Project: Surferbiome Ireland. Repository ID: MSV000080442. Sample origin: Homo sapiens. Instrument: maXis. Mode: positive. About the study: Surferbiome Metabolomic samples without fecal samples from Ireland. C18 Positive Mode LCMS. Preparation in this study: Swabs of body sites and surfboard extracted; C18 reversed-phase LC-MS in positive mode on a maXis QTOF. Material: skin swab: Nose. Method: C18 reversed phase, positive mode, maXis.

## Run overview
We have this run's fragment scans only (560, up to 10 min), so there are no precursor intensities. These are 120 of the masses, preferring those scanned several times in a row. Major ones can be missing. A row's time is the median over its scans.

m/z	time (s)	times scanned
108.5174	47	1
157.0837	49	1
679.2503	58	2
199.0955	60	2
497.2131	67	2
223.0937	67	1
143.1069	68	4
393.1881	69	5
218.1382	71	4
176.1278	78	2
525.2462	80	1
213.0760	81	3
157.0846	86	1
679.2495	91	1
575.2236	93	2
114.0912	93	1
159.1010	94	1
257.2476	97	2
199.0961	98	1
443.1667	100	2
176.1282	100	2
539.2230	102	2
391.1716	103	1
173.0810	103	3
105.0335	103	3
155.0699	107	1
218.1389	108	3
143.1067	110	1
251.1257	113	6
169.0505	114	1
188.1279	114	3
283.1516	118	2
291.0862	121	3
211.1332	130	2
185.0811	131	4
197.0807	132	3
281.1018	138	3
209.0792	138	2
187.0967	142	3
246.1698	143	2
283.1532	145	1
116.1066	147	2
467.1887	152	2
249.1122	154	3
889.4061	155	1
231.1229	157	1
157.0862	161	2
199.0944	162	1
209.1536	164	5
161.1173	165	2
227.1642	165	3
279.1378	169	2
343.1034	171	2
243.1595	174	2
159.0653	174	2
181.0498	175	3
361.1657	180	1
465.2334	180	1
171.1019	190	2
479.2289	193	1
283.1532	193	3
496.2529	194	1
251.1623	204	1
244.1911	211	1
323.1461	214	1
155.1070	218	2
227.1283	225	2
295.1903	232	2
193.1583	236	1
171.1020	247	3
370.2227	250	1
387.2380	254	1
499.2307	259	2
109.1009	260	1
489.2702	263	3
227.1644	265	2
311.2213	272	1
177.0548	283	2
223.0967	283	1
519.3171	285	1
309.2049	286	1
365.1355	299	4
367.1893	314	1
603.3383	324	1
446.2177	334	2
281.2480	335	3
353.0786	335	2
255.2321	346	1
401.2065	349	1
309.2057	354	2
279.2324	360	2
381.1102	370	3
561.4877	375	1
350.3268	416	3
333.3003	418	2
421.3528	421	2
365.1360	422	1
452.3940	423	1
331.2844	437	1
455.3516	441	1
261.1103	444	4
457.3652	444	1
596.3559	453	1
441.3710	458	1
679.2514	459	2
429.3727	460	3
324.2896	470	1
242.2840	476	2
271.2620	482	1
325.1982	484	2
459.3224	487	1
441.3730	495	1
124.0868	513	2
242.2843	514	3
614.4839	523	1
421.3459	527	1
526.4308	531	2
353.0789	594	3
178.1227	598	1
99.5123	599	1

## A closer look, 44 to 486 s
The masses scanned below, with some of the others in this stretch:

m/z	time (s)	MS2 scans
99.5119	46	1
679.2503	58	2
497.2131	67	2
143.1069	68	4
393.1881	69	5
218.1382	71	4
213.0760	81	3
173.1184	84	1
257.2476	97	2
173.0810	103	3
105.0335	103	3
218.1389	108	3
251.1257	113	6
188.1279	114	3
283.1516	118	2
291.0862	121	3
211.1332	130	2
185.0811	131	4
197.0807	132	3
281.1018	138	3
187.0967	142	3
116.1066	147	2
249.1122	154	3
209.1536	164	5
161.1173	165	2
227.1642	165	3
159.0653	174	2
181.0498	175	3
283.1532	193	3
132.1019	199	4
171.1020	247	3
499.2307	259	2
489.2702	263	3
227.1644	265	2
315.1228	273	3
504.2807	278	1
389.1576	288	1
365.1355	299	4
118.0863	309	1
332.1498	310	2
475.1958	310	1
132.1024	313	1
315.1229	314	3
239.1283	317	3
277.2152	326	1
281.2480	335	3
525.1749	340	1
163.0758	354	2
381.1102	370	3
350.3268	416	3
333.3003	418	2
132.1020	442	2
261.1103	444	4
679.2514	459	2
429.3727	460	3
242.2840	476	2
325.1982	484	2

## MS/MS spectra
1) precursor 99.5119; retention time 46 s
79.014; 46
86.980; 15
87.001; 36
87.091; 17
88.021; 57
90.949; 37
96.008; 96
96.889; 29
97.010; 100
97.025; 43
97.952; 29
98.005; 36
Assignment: No annotation.

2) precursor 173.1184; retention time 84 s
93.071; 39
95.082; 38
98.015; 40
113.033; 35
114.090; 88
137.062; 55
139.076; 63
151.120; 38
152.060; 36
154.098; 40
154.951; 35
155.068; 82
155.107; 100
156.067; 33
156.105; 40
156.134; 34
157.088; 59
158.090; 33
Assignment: Tentative composition C9H17O3+. Much of the strong signal is not assigned to this ion.

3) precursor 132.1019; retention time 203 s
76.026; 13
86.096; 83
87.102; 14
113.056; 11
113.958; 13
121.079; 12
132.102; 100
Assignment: Ion C6H14NO2+, likely [M+H]+ of C6H13NO2; structure open. Class: Carboxylic acids and derivatives.
Fragment ions:
132.102 C6H14NO2+ (precursor)
86.096 C5H12N+ loss of CH2O2
Ranked candidates for C6H13NO2 [M+H]+:
Leucine, CC(C)CC(N)C(=O)O, p=26%
Isoleucine, CCC(C)C(N)C(=O)O, p=3%
not listed, p=71%

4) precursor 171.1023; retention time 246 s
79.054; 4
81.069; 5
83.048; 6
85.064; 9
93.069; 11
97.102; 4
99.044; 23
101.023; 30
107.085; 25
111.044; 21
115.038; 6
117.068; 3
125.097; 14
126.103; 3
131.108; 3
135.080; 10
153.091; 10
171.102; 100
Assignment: Ion formula C9H15O3+; adduct and structure open.
Fragment ions:
171.102 C9H15O3+ (precursor)
153.091 C9H13O2+ loss of H2O
135.080 C9H11O+ loss of 2 H2O
125.097 C8H13O+ loss of CH2O2
111.044 C6H7O2+ loss of C3H8O
107.085 C8H11+ loss of CH2O2 + H2O
101.023 C4H5O3+ loss of C5H10
99.044 C5H7O2+ loss of C4H8O
93.069 C7H9+ loss of C2H6O3
85.064 C5H9O+ loss of C4H6O2
81.069 C6H9+ loss of C3H6O3
79.054 C6H7+ loss of C3H8O3

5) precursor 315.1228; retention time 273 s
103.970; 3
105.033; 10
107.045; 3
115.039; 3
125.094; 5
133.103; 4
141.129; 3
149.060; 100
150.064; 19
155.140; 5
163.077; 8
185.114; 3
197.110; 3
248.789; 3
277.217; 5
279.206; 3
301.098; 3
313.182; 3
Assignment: Ion C18H19O5+, likely [M+H]+ of C18H18O5; structure open.
Fragment ions:
149.060 C9H9O2+ loss of C9H10O3
105.033 C7H5O+
Ranked candidates for C18H18O5 [M+H]+:
Diethylene glycol dibenzoate, O=C(OCCOCCOC(=O)c1ccccc1)c1ccccc1, p=43%
not listed, p=57%

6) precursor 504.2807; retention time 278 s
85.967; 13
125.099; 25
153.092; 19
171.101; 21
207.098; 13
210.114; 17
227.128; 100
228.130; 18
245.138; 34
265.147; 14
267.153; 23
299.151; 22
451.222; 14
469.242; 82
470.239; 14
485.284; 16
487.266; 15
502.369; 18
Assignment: Neutral losses: H2O + NH3 to 469.242. Small ions: 153.092 C9H13O2+.

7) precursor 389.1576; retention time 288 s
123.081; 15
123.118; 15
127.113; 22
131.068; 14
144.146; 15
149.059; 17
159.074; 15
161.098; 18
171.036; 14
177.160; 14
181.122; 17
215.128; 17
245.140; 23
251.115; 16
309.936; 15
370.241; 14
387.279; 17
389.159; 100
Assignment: Tentative composition C19H26NaO7+.

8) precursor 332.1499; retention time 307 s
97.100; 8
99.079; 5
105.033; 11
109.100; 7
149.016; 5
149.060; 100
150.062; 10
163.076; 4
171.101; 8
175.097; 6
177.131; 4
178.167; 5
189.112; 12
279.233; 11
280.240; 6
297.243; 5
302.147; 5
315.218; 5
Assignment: Ion formula C18H22NO5+; adduct and structure open.
Fragment ions:
189.112 C9H17O4+ loss of C9H5NO
175.097 C8H15O4+ loss of C10H7NO
171.101 C9H15O3+ loss of C9H7NO2
163.076 C10H11O2+ loss of C8H11NO3
149.060 C9H9O2+ loss of C9H13NO3
109.100 C8H13+
105.033 C7H5O+
97.100 C7H13+

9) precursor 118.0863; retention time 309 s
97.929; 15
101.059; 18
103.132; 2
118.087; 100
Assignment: Ion formula C5H12NO2+; adduct and structure open.
Fragment ions:
118.087 C5H12NO2+ (precursor)
101.059 C5H9O2+ loss of NH3

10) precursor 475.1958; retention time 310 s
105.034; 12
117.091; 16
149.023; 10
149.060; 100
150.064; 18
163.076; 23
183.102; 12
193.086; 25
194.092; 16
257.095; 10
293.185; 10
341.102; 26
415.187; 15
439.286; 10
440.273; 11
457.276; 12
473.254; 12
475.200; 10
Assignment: No annotation.

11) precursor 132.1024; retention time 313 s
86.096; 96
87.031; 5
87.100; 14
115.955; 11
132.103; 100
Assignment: Ion C6H14NO2+, likely [M+H]+ of C6H13NO2; structure open.
Fragment ions:
132.103 C6H14NO2+ (precursor)
86.096 C5H12N+ loss of CH2O2
Ranked candidates for C6H13NO2 [M+H]+:
Leucine, CC(C)CC(N)C(=O)O, p=26%
Isoleucine, CCC(C)C(N)C(=O)O, p=3%
not listed, p=71%

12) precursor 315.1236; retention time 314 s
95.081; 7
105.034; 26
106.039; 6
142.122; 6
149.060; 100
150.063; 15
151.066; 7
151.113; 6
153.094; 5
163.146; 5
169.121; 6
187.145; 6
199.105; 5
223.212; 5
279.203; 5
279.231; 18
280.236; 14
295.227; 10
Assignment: Ion C18H19O5+, likely [M+H]+ of C18H18O5; structure open.
Fragment ions:
149.060 C9H9O2+ loss of C9H10O3
105.034 C7H5O+
Ranked candidates for C18H18O5 [M+H]+:
Diethylene glycol dibenzoate, O=C(OCCOCCOC(=O)c1ccccc1)c1ccccc1, p=21%
not listed, p=79%

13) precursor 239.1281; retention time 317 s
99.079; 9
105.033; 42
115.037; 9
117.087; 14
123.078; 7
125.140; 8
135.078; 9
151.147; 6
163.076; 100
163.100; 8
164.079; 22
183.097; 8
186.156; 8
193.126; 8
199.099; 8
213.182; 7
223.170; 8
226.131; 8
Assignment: Ion C13H19O4+, likely [M+H]+ of C13H18O4; structure open. Class: Benzene and substituted derivatives.
Fragment ions:
163.076 C10H11O2+ loss of C3H8O2
151.147 C11H19+ loss of C2O4
105.033 C7H5O+ loss of C6H14O3
Ranked candidates for C13H18O4 [M+H]+:
1-(2-hydroxypropoxy)propan-2-yl benzoate, CC(O)COCC(C)OC(=O)c1ccccc1, p=38%
1-(1-hydroxypropan-2-yloxy)propan-2-yl benzoate, CC(CO)OCC(C)OC(=O)c1ccccc1, p=8%
not listed, p=54%

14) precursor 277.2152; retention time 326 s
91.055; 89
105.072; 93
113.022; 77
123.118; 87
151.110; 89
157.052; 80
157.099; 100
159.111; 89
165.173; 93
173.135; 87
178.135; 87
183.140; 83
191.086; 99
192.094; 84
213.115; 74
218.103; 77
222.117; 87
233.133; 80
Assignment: Small ions: 123.118 C9H15+, 91.055 C7H7+.

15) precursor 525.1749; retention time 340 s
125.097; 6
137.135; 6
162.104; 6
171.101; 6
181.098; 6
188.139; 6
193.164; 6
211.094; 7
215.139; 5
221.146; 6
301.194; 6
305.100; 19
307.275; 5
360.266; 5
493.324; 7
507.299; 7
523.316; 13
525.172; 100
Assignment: Tentative composition C26H30NaO10+. This ion alone may not settle the call.

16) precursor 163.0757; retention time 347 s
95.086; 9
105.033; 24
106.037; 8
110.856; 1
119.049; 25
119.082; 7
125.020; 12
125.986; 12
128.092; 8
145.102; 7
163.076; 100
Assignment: Ion C10H11O2+, likely [M+H]+ of C10H10O2; structure open.
Fragment ions:
163.076 C10H11O2+ (precursor)
119.049 C8H7O+ loss of C2H4O
105.033 C7H5O+ loss of C3H6O
Ranked candidates for C10H10O2 [M+H]+:
Benzoylacetone, CC(=O)CC(=O)c1ccccc1, p=26%
Allyl benzoate, C=CCOC(=O)c1ccccc1, p=9%
Spiro[bicyclo[4.2.0]octa-1,3,5-triene-7,2'-[1,3]dioxolane], c1ccc2c(c1)CC21OCCO1, p=6%
not listed, p=59%

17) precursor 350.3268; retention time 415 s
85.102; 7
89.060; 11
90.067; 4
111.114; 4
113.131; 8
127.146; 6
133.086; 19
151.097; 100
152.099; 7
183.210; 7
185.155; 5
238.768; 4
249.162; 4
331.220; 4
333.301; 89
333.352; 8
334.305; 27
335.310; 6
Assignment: Ion C19H44NO4+, likely [M+NH4]+ of C19H40O4; structure open. Class: Organooxygen compounds.
Fragment ions:
333.301 C19H41O4+ loss of NH3
183.210 C13H27+
151.097 C6H15O4+ loss of C13H29N
85.102 C6H13+
Ranked candidates for C19H40O4 [M+NH4]+:
2-[2-(2-tridecoxyethoxy)ethoxy]ethanol, CCCCCCCCCCCCCOCCOCCOCCO, p=50%
not listed, p=50%

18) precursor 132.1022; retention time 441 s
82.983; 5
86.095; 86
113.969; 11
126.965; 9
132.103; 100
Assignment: Ion C6H14NO2+, likely [M+H]+ of C6H13NO2; structure open. Class: Carboxylic acids and derivatives.
Fragment ions:
132.103 C6H14NO2+ (precursor)
86.095 C5H12N+ loss of CH2O2
Ranked candidates for C6H13NO2 [M+H]+:
Isoleucine, CCC(C)C(N)C(=O)O, p=26%
Leucine, CC(C)CC(N)C(=O)O, p=5%
not listed, p=69%

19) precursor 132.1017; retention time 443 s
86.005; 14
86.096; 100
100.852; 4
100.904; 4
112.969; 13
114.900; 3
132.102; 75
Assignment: Ion C6H14NO2+, likely [M+H]+ of C6H13NO2; structure open. Class: Carboxylic acids and derivatives.
Fragment ions:
132.102 C6H14NO2+ (precursor)
86.096 C5H12N+ loss of CH2O2
Ranked candidates for C6H13NO2 [M+H]+:
Leucine, CC(C)CC(N)C(=O)O, p=13%
Isoleucine, CCC(C)C(N)C(=O)O, p=5%
not listed, p=82%

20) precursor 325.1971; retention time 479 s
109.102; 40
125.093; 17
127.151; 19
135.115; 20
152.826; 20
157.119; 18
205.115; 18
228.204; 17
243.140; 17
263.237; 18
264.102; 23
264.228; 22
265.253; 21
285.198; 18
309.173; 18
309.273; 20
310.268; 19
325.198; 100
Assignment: Small ions: 109.102 C8H13+.

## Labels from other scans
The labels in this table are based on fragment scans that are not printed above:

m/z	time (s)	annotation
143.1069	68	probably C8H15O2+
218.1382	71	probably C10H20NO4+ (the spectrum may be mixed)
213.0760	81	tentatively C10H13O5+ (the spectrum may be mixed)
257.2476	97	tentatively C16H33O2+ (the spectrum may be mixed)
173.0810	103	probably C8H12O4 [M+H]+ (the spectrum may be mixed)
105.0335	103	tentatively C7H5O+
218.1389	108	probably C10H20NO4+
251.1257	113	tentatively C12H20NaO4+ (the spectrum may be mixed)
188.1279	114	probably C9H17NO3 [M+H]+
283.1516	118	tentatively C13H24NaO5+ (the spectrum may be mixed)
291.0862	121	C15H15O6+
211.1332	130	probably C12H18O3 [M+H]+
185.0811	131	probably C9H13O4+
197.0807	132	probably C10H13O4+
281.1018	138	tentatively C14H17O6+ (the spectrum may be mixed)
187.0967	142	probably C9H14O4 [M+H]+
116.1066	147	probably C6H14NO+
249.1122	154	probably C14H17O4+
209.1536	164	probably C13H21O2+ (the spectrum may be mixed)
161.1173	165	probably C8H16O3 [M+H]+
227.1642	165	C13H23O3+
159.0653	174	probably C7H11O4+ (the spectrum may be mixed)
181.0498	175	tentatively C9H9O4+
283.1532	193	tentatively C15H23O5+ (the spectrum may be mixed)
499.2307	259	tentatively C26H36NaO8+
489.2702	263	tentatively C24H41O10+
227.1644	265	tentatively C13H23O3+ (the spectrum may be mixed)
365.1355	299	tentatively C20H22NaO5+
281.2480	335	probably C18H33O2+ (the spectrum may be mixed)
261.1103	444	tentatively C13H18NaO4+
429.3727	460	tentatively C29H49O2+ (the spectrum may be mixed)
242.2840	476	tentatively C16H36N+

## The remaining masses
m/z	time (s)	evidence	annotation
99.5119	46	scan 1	no label
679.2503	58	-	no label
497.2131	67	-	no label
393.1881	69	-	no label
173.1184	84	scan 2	tentatively C9H17O3+ (the spectrum may be mixed)
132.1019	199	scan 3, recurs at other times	probably C6H13NO2 [M+H]+ (perhaps background, or a peak's tail)
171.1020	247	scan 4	C9H15O3+
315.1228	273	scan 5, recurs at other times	probably C18H18O5 [M+H]+ (perhaps background, or a peak's tail)
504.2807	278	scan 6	no label
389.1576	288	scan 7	tentatively C19H26NaO7+
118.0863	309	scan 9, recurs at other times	C5H12NO2+ (perhaps background, or a peak's tail)
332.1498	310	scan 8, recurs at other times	C18H22NO5+ (perhaps background, or a peak's tail)
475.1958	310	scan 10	no label
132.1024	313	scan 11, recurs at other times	probably C6H13NO2 [M+H]+ (perhaps background, or a peak's tail)
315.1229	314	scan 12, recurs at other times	probably C18H18O5 [M+H]+ (perhaps background, or a peak's tail)
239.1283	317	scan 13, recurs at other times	probably C13H18O4 [M+H]+ (perhaps background, or a peak's tail)
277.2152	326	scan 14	no label
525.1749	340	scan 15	tentatively C26H30NaO10+
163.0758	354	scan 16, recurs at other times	probably C10H10O2 [M+H]+ (perhaps background, or a peak's tail)
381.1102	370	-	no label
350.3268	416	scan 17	probably C19H40O4 [M+NH4]+
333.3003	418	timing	probably [M+H]+ of the molecule that gives 350.3268 (C19H40O4)
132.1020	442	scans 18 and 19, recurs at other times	probably C6H13NO2 [M+H]+ (perhaps background, or a peak's tail)
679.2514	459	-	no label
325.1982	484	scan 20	no label

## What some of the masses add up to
- At 416 s, 2 masses probably come from one molecule, C19H40O4: 350.3268 [M+NH4]+ and 333.3003 [M+H]+.